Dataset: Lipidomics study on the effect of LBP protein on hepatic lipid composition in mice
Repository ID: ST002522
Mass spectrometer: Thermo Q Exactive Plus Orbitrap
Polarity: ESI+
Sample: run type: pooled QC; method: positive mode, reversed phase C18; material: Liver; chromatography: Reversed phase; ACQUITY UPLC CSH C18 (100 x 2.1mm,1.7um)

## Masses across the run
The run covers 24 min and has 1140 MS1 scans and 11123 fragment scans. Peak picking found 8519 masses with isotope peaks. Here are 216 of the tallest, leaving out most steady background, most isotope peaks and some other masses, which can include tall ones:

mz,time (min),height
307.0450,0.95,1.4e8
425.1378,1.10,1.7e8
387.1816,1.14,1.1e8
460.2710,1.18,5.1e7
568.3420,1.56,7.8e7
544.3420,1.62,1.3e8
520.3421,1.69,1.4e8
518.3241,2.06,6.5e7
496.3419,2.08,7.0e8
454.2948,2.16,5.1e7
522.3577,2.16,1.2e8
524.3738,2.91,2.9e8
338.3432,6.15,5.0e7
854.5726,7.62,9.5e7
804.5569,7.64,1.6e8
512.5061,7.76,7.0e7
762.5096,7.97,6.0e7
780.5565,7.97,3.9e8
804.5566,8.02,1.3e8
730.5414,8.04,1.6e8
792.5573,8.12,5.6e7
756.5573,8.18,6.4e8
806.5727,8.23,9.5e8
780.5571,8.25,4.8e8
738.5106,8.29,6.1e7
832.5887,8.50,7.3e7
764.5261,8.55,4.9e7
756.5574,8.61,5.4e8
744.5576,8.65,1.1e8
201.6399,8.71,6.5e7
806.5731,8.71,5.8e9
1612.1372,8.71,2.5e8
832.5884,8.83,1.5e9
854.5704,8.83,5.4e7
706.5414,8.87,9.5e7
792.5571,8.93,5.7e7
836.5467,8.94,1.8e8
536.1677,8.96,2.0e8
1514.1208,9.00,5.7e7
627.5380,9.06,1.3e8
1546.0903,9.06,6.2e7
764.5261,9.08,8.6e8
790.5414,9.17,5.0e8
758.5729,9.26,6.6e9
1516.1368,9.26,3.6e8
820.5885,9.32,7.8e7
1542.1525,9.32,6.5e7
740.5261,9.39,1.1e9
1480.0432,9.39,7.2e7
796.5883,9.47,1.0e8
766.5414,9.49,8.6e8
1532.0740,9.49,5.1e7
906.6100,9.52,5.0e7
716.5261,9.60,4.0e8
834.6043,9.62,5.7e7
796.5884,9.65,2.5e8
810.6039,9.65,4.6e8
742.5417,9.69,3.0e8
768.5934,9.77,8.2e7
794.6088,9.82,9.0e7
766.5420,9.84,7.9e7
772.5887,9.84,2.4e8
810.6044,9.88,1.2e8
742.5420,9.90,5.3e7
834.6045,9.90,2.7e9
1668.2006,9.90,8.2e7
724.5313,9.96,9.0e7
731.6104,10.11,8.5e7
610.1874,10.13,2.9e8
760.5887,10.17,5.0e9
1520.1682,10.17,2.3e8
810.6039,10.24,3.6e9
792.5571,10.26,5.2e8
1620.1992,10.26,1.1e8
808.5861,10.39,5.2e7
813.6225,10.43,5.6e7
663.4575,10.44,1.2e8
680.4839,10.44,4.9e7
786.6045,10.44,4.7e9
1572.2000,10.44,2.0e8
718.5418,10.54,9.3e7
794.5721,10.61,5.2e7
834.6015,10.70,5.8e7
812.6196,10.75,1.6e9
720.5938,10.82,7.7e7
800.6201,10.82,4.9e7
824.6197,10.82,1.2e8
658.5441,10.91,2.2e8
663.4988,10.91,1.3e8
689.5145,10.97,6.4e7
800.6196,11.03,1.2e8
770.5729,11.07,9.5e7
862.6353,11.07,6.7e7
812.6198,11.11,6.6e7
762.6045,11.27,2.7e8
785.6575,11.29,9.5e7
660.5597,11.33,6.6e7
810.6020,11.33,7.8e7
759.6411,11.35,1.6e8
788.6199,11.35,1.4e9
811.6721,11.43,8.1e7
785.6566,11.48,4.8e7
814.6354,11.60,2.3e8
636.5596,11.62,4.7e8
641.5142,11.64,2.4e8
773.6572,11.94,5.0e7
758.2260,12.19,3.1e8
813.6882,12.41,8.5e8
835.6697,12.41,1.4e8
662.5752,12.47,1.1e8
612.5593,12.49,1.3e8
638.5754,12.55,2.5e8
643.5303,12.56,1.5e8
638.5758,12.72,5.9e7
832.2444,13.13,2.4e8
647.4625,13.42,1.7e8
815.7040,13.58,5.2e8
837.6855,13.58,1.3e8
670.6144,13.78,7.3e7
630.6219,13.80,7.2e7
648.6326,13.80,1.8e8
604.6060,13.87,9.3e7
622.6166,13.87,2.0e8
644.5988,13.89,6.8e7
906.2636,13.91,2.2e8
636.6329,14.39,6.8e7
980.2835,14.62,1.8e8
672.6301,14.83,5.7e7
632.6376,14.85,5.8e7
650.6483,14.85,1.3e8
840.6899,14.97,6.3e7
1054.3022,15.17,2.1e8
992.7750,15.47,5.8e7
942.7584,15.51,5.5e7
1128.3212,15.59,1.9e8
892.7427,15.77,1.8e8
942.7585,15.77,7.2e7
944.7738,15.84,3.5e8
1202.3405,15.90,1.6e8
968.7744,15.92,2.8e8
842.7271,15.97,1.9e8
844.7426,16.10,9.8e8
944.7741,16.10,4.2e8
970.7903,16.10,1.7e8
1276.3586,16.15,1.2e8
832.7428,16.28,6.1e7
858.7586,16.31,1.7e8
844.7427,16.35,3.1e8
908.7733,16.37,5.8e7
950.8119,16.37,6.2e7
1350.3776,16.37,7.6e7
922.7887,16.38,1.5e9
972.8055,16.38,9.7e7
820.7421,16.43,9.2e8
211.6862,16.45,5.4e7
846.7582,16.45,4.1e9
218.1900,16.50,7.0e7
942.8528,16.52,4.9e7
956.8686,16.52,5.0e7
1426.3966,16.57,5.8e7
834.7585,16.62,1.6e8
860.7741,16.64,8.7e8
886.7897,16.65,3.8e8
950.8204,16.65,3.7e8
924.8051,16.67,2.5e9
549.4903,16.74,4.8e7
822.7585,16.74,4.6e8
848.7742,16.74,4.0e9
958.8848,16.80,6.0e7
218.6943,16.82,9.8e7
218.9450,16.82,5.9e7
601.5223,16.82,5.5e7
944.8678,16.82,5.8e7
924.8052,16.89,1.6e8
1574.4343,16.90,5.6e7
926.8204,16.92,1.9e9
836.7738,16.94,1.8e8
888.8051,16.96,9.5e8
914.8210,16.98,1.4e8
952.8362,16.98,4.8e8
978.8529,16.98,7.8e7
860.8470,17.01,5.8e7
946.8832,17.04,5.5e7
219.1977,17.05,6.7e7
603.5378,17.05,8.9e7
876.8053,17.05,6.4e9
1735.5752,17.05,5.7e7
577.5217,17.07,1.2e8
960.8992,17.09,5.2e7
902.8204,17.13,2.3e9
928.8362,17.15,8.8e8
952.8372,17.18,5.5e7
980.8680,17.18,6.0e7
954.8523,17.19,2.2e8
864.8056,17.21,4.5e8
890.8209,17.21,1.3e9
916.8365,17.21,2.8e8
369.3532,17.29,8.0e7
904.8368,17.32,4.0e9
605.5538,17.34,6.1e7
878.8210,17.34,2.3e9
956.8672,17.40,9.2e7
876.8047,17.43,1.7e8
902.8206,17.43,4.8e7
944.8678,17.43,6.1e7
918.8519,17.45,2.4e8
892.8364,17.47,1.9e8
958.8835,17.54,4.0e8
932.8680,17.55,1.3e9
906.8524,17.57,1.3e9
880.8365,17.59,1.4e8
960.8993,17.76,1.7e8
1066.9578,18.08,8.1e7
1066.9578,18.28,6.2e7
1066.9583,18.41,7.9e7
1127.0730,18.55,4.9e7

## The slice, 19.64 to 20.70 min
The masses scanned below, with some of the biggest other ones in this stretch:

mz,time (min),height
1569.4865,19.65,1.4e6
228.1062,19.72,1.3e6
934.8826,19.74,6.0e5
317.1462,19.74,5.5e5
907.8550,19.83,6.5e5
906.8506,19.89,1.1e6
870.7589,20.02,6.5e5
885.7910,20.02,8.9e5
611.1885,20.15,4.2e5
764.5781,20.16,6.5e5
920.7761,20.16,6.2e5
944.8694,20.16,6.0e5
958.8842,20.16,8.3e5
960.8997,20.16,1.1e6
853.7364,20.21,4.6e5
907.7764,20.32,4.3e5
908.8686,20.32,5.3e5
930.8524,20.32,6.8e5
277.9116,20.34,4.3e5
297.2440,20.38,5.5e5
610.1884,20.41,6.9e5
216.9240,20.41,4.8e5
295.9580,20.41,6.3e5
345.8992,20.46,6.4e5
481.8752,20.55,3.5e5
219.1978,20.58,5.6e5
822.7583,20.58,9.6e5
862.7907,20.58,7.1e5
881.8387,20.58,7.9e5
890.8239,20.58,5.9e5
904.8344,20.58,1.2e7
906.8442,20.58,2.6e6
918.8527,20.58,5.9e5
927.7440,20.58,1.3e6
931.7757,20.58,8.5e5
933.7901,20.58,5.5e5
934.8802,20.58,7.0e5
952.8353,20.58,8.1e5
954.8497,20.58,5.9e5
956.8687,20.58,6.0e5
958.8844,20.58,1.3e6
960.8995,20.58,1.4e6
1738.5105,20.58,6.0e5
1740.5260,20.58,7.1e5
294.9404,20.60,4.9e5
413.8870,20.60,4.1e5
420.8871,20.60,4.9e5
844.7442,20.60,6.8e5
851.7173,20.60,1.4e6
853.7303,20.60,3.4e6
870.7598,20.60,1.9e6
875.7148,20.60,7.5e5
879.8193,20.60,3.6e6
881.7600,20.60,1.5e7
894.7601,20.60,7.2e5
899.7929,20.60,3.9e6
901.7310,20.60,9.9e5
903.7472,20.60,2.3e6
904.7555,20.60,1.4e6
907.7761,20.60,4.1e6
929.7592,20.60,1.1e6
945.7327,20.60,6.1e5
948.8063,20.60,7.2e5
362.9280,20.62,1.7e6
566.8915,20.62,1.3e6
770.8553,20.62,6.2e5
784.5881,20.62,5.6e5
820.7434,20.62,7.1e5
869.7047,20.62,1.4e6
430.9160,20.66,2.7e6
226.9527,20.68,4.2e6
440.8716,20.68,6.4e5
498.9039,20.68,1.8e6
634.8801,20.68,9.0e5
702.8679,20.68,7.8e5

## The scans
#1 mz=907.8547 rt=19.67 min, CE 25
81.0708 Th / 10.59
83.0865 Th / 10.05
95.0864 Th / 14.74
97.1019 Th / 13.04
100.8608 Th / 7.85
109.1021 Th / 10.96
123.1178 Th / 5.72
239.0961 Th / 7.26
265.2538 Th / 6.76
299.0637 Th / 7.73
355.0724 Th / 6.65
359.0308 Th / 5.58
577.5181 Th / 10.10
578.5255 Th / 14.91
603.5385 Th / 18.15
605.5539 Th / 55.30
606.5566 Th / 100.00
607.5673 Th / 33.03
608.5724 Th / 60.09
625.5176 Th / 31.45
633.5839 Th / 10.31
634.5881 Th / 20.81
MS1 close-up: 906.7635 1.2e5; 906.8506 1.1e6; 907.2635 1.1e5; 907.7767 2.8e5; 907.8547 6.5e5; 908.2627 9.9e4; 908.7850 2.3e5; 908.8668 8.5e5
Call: Small ions: 123.1178 C9H15+, 109.1021 C8H13+, 97.1019 C7H13+, 95.0864 C7H11+, 83.0865 C6H11+, 81.0708 C6H9+.

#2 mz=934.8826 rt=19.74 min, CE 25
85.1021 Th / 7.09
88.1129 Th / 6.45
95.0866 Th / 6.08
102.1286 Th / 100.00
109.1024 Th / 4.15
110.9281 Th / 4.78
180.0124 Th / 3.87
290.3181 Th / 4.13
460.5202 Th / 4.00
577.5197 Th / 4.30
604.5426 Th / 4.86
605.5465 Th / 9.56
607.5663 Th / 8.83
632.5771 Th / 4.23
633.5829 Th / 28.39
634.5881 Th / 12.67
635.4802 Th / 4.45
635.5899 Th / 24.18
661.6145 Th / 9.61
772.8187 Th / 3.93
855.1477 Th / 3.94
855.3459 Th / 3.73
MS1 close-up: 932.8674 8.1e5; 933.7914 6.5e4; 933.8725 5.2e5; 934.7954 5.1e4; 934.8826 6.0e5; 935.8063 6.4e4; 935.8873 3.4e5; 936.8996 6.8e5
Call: The ion is C59H116NO6+. This scan alone may not settle the call.
Peak assignments:
- 109.1024 C8H13+
- 95.0866 C7H11+
- 85.1021 C6H13+

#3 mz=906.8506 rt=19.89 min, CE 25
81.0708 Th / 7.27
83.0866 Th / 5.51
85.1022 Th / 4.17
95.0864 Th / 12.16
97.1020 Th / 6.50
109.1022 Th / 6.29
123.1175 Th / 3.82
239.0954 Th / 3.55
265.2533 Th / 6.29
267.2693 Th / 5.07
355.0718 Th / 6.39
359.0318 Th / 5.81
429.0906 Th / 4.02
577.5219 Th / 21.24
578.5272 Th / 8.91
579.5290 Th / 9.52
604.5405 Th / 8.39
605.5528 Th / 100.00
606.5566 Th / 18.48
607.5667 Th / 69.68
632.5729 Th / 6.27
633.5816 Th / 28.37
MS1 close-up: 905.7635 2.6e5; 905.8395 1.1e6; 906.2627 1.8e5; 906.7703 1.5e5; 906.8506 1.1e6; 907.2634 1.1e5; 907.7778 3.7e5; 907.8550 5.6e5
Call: The ion is C57H112NO6+.

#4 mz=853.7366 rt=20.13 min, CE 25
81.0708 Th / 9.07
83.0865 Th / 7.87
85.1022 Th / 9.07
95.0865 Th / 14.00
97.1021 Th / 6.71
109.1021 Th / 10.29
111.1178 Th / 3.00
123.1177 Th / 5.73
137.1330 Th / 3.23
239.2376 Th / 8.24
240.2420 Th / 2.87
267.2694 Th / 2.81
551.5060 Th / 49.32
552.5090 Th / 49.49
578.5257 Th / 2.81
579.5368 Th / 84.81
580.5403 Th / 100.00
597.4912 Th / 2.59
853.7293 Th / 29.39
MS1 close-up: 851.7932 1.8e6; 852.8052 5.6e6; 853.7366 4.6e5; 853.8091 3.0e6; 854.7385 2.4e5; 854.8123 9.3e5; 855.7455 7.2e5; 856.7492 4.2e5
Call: Small ions: 123.1177 C9H15+, 109.1021 C8H13+, 97.1021 C7H13+, 95.0865 C7H11+, 85.1022 C6H13+, 83.0865 C6H11+, 81.0708 C6H9+. The spectrum may be mixed.

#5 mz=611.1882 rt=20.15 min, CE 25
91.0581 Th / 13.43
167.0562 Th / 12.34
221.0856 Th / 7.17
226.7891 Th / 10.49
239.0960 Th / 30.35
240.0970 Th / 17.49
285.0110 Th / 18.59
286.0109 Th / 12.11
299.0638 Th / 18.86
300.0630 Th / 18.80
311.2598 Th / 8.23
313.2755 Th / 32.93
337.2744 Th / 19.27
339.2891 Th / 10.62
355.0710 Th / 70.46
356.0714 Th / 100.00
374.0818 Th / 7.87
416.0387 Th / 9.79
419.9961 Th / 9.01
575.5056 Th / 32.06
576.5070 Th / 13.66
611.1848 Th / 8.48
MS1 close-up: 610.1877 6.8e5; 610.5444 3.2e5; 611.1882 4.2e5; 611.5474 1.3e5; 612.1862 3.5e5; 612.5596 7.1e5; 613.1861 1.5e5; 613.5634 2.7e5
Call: No annotation.

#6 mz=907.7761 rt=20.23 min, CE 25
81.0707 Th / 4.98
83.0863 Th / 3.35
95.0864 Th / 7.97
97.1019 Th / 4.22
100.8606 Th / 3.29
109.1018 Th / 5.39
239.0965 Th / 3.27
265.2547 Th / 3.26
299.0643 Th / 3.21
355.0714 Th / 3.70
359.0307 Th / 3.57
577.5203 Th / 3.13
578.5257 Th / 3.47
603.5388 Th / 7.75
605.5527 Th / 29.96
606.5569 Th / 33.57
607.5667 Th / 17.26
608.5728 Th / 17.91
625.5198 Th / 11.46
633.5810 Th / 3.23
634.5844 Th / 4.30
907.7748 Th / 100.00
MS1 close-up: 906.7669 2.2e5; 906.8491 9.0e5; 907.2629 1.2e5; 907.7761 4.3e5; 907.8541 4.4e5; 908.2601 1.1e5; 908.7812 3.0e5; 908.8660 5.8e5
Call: Small ions: 109.1018 C8H13+, 97.1019 C7H13+, 95.0864 C7H11+, 83.0863 C6H11+, 81.0707 C6H9+. The spectrum may be mixed.

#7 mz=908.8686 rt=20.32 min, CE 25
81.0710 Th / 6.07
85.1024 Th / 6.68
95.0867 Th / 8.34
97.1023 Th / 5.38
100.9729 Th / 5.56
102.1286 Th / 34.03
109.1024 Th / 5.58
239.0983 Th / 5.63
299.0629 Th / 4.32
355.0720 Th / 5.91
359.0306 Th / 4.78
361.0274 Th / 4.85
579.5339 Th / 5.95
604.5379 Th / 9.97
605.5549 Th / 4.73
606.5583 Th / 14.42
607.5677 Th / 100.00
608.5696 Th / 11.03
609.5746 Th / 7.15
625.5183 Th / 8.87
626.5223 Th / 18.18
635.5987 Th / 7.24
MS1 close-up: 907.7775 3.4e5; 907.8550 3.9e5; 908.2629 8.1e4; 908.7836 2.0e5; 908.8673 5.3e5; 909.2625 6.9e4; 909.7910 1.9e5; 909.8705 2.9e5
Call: Formula only (level 4): ion C57H114NO6+; adduct uncertain.
Peak assignments:
- 109.1024 C8H13+
- 102.1286 C6H16N+
- 97.1023 C7H13+
- 95.0867 C7H11+
- 85.1024 C6H13+
- 81.0710 C6H9+

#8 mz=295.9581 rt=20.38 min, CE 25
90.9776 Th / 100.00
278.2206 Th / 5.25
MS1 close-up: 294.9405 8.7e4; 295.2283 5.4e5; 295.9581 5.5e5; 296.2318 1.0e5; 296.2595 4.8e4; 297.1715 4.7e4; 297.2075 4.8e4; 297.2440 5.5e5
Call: Reads as inorganic or metal-containing ion.

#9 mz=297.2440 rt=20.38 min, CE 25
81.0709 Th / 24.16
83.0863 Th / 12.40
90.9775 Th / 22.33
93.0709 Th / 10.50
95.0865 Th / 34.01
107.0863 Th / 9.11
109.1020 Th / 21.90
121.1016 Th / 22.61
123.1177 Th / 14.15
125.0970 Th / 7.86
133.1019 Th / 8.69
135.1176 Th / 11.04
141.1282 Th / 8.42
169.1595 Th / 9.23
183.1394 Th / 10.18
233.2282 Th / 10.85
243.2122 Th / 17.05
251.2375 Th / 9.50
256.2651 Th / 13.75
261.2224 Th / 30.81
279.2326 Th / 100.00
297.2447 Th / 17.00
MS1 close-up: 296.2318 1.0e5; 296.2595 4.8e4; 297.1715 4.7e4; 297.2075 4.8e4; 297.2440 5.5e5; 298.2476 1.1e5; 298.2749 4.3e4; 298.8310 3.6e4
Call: The ion is C18H33O3+.
Peak assignments:
- 297.2447 precursor
- 243.2122 C18H27+
- 233.2282 C17H29+
- 183.1394 C11H19O2+
- 169.1595 C11H21O+
- 141.1282 C9H17O+
- 135.1176 C10H15+
- 133.1019 C10H13+
- 125.0970 C8H13O+
- 123.1177 C9H15+
- 121.1016 C9H13+
- 109.1020 C8H13+
- 107.0863 C8H11+
- 95.0865 C7H11+
- 93.0709 C7H9+
- 83.0863 C6H11+
- 81.0709 C6H9+

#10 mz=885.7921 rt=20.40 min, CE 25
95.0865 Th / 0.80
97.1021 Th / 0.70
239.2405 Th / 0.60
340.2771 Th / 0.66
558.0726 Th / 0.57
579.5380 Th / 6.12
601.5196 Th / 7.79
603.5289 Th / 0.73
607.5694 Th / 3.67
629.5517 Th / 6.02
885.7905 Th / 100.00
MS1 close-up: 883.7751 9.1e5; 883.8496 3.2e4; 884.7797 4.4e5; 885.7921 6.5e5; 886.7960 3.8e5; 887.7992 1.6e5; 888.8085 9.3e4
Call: Likely formula C55H106O6 ([M+Na]+, ion C55H106NaO6+). Likely class: Glycerolipids.
Peak assignments:
- 885.7905 precursor
- 629.5517 C39H74NaO4+
- 601.5196 C37H70NaO4+
- 97.1021 C7H13+
- 95.0865 C7H11+

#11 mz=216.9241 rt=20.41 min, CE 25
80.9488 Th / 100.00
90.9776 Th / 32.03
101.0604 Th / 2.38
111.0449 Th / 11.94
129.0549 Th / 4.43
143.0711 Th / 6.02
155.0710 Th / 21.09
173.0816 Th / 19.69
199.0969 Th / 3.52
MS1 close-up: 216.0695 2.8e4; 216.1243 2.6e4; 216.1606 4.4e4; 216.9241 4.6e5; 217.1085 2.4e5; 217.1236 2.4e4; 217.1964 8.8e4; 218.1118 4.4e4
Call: Probably not a sample metabolite as such: salt cluster ion, C2H2O4ClNa4+.

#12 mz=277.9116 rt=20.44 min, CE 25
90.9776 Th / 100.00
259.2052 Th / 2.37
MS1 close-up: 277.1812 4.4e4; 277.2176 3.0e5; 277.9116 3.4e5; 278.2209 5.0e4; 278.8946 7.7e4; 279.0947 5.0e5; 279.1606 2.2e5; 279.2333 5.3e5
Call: Reads as inorganic or metal-containing ion. This scan alone may not settle the call.

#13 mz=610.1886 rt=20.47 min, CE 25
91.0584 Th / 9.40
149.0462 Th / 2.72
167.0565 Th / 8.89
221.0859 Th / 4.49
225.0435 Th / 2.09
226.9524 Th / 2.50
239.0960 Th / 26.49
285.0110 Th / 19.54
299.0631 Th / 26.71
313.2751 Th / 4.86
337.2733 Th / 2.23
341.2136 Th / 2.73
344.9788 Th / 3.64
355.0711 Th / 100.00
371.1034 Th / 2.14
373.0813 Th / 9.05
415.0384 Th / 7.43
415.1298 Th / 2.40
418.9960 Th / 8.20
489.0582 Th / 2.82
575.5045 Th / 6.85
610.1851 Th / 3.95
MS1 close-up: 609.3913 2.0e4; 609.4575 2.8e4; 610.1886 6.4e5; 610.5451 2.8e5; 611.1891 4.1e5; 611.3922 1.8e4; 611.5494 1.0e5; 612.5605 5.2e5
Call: Reads as siloxane background ion.

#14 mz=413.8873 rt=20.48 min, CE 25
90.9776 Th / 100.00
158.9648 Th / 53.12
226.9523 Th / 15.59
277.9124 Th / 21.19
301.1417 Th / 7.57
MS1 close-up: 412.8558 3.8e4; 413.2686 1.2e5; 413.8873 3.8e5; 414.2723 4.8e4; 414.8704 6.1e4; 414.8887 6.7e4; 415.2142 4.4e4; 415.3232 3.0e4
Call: Reads as inorganic or metal-containing ion.

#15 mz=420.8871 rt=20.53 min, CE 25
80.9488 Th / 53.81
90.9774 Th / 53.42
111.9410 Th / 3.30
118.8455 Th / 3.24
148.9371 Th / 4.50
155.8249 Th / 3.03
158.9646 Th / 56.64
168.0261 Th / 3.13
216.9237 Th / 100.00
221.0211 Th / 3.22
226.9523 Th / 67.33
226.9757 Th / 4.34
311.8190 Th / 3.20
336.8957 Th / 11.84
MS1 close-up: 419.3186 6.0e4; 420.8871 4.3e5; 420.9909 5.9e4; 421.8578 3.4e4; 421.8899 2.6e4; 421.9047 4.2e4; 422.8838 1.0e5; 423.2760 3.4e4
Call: Reads as inorganic or metal-containing ion.

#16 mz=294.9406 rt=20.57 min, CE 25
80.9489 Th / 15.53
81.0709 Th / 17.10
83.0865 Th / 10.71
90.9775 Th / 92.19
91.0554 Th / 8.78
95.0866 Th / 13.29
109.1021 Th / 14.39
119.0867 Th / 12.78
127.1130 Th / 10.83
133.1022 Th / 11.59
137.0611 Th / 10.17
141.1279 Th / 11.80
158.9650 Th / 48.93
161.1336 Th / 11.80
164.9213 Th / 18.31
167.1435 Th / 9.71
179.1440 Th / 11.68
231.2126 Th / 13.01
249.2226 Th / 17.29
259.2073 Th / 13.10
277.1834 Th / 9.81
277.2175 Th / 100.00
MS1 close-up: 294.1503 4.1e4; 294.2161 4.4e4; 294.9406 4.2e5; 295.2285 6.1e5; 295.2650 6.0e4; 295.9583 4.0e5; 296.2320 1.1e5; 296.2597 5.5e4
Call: Small ions: 91.0554 C7H7+, 83.0865 C6H11+, 81.0709 C6H9+. The spectrum may be mixed.

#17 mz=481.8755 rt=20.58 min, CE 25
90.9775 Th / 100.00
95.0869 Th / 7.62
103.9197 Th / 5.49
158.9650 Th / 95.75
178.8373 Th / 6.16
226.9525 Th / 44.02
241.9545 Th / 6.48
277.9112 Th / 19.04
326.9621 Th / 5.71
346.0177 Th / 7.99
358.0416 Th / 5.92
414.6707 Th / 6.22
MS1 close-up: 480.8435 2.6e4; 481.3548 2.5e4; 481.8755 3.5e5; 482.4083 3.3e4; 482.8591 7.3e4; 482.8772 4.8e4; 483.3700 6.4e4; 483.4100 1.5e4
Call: Reads as inorganic or metal-containing ion.

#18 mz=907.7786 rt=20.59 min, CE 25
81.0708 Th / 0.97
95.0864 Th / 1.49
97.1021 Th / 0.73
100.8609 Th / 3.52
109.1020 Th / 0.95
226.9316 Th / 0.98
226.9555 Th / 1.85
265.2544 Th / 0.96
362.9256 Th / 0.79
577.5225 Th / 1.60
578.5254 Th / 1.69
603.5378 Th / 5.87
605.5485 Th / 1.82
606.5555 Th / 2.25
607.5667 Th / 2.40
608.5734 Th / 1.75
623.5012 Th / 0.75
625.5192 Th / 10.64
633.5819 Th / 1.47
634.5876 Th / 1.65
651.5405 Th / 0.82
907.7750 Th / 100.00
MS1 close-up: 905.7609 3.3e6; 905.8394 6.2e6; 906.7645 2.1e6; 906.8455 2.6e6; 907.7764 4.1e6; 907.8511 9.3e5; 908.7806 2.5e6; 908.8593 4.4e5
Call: The ion is C57H104NaO6+.

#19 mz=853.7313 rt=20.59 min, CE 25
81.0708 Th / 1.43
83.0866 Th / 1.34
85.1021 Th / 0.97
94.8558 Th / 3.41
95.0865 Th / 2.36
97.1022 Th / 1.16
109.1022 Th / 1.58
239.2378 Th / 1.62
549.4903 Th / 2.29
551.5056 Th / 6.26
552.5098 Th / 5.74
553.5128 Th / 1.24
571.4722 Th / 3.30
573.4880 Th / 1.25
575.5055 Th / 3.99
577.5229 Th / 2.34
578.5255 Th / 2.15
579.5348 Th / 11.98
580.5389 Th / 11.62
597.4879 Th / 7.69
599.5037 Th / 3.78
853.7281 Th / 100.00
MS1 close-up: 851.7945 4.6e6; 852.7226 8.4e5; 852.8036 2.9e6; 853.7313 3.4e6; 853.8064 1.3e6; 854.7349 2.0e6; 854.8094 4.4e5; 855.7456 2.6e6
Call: Tentative composition C53H98NaO6+.
Peak assignments:
- 853.7281 precursor
- 599.5037 C37H68NaO4+
- 579.5348 C35H72NaO4+
- 575.5055 C35H68NaO4+
- 573.4880 C35H66NaO4+
- 571.4722 C35H64NaO4+
- 551.5056 C33H68NaO4+
- 109.1022 C8H13+
- 97.1022 C7H13+
- 95.0865 C7H11+
- 85.1021 C6H13+
- 83.0866 C6H11+
- 81.0708 C6H9+

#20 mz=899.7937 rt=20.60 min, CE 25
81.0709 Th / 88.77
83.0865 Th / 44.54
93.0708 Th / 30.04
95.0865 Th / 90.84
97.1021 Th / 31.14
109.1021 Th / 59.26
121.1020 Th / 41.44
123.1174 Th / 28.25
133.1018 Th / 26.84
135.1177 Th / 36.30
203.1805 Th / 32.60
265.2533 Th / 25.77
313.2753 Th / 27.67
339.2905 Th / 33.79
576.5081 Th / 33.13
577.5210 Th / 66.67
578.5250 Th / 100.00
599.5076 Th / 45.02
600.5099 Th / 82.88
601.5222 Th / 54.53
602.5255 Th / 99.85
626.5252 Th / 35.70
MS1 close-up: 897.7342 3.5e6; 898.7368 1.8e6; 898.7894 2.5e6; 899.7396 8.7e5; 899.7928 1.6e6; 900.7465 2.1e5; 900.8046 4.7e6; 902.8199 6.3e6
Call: The ion is C57H104NO6+. What was isolated is the M+1 isotope of that ion.

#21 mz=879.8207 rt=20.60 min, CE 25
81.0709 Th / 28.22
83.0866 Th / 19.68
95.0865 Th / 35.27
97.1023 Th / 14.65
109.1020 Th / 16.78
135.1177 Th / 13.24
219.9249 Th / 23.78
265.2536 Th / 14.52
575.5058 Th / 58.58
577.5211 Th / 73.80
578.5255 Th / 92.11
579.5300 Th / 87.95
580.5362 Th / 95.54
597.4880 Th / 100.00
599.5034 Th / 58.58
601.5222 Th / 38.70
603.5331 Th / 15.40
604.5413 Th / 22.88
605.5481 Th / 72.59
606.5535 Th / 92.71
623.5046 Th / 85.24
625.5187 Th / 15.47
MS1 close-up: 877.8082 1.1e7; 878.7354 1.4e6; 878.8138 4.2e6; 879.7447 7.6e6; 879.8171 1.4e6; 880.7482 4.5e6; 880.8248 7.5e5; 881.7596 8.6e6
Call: Tentative composition C54H107N2O6+. Another ion of the same compound would help confirm this. The spectrum may be mixed.
Peak assignments:
- 625.5187 C36H69N2O6+
- 601.5222 C34H69N2O6+
- 599.5034 C34H67N2O6+
- 597.4880 C34H65N2O6+
- 580.5362 C36H70NO4+
- 577.5211 C32H69N2O6+
- 575.5058 C32H67N2O6+
- 135.1177 C10H15+
- 109.1020 C8H13+
- 97.1023 C7H13+
- 95.0865 C7H11+
- 83.0866 C6H11+
- 81.0709 C6H9+

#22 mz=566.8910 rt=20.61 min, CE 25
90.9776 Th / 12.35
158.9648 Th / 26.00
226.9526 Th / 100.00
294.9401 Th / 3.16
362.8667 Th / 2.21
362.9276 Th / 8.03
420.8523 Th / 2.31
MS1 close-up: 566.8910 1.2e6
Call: Reads as salt cluster ion.

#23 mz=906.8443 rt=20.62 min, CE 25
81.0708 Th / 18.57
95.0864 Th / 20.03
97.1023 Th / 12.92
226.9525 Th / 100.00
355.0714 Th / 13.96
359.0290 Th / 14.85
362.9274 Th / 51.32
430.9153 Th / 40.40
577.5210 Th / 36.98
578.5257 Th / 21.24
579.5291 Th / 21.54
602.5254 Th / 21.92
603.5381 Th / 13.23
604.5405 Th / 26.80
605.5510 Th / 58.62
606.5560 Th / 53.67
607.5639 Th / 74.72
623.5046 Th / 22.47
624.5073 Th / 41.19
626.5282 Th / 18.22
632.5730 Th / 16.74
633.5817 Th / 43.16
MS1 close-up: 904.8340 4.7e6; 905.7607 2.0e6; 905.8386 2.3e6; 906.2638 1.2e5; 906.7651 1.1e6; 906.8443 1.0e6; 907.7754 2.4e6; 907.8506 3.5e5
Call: The ion is C57H110NO6+. What was isolated is the M+2 isotope of that ion. The spectrum may be mixed.

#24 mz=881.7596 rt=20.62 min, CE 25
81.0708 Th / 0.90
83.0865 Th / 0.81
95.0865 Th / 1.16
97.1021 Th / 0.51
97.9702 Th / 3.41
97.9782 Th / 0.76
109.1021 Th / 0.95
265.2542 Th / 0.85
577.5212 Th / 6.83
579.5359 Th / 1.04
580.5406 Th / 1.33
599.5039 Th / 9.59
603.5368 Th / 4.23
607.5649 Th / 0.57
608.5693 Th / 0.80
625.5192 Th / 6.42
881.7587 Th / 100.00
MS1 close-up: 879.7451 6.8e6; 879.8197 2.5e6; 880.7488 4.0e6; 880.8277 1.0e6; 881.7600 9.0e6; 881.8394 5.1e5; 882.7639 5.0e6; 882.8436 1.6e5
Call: Small ions: 109.1021 C8H13+, 97.1021 C7H13+, 95.0865 C7H11+, 83.0865 C6H11+, 81.0708 C6H9+.

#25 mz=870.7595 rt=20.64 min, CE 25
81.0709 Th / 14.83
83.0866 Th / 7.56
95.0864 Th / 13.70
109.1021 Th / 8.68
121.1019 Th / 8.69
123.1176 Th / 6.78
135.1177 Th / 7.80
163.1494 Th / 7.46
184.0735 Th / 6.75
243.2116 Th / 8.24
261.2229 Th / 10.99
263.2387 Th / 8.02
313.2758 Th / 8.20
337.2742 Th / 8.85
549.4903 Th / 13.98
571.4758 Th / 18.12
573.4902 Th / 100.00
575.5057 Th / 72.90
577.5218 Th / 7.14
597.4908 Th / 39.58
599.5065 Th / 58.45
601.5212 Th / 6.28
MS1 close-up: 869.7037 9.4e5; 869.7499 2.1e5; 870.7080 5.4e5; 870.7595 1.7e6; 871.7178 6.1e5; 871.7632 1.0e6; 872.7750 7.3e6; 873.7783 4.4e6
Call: The ion is C55H100NO6+.

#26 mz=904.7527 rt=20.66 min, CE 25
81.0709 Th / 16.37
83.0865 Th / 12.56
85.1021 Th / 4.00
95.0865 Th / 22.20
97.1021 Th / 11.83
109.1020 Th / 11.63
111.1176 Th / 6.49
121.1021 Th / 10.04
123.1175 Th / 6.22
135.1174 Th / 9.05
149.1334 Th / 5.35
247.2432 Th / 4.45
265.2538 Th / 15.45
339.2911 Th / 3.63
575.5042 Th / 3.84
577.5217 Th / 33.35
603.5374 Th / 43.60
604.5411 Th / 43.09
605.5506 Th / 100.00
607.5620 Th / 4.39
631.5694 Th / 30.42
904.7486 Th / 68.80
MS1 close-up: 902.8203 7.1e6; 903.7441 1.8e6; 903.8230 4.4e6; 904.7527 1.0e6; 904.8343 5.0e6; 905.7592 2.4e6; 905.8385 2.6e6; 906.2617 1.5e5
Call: Tentative composition C57H100NaO6+. The spectrum may be mixed.

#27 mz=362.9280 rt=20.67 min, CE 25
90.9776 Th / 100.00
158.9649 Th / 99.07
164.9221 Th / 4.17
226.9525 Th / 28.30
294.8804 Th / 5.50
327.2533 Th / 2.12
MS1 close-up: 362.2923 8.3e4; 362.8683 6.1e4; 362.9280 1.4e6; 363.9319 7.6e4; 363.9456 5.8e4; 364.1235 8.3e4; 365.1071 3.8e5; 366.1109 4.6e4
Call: Reads as salt cluster ion.

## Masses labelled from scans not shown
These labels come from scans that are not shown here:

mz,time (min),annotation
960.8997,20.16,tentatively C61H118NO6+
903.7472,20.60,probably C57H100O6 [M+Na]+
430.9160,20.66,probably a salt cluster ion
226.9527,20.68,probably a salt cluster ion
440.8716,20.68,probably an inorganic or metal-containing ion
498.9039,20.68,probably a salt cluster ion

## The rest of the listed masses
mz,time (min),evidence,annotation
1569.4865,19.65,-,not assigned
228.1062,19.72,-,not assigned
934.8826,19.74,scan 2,probably C59H116NO6+
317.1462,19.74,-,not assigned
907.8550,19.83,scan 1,not assigned
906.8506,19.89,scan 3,probably C57H112NO6+
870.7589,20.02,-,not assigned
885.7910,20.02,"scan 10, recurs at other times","probably C55H106O6 [M+Na]+ (perhaps background, or a peak's tail)"
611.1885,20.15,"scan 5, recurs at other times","not assigned (perhaps background, or a peak's tail)"
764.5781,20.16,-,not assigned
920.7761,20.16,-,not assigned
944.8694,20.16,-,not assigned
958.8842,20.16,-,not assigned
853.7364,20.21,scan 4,not assigned
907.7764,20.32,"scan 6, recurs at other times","not assigned (perhaps background, or a peak's tail)"
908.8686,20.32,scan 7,C57H114NO6+
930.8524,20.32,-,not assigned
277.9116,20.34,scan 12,probably an inorganic or metal-containing ion
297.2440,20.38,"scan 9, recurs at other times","C18H33O3+ (perhaps background, or a peak's tail)"
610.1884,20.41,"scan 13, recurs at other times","probably a siloxane background ion (perhaps background, or a peak's tail)"
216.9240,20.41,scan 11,probably a salt cluster ion
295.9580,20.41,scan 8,probably an inorganic or metal-containing ion
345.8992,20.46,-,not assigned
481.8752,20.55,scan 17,probably an inorganic or metal-containing ion
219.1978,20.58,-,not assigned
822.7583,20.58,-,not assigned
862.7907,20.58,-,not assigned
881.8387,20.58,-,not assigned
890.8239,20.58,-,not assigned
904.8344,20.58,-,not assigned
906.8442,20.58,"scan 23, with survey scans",probably an isotope peak of 904.8344
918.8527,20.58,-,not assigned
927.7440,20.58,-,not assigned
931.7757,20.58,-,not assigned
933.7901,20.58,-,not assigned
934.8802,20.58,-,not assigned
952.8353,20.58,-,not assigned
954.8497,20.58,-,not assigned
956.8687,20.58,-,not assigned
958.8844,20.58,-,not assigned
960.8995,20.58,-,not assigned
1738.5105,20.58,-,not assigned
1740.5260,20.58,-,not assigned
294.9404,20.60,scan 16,not assigned
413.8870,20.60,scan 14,probably an inorganic or metal-containing ion
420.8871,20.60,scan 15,probably an inorganic or metal-containing ion
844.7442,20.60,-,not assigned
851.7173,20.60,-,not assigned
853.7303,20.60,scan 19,"tentatively C53H98NaO6+, which with 869.7047 and 875.7148 fits [M+Na]+ of C53H98O6"
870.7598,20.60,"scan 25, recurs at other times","probably C55H100NO6+ (perhaps background, or a peak's tail)"
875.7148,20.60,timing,probably [M+2Na-H]+ of the molecule that gives 853.7303 (tentatively C53H98O6)
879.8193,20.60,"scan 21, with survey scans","probably an isotope peak of 878.8145, and not the ion that its scan alone suggests"
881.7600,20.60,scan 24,not assigned
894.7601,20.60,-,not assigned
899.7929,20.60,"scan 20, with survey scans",probably an isotope peak of 898.7899
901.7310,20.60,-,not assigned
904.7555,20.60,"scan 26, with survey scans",probably an isotope peak of 903.7472
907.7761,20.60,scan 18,probably C57H104NaO6+
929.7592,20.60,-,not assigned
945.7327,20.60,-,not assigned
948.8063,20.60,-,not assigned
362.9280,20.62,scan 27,probably a salt cluster ion
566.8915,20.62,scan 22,probably a salt cluster ion
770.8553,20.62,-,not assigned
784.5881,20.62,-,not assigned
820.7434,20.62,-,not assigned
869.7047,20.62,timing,probably [M+K]+ of the molecule that gives 853.7303 (tentatively C53H98O6)
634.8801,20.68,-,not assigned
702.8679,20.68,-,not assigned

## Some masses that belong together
- At 20.60 min, 3 masses probably come from one molecule, C53H98O6: 853.7303 [M+Na]+, 869.7047 [M+K]+ and 875.7148 [M+2Na-H]+.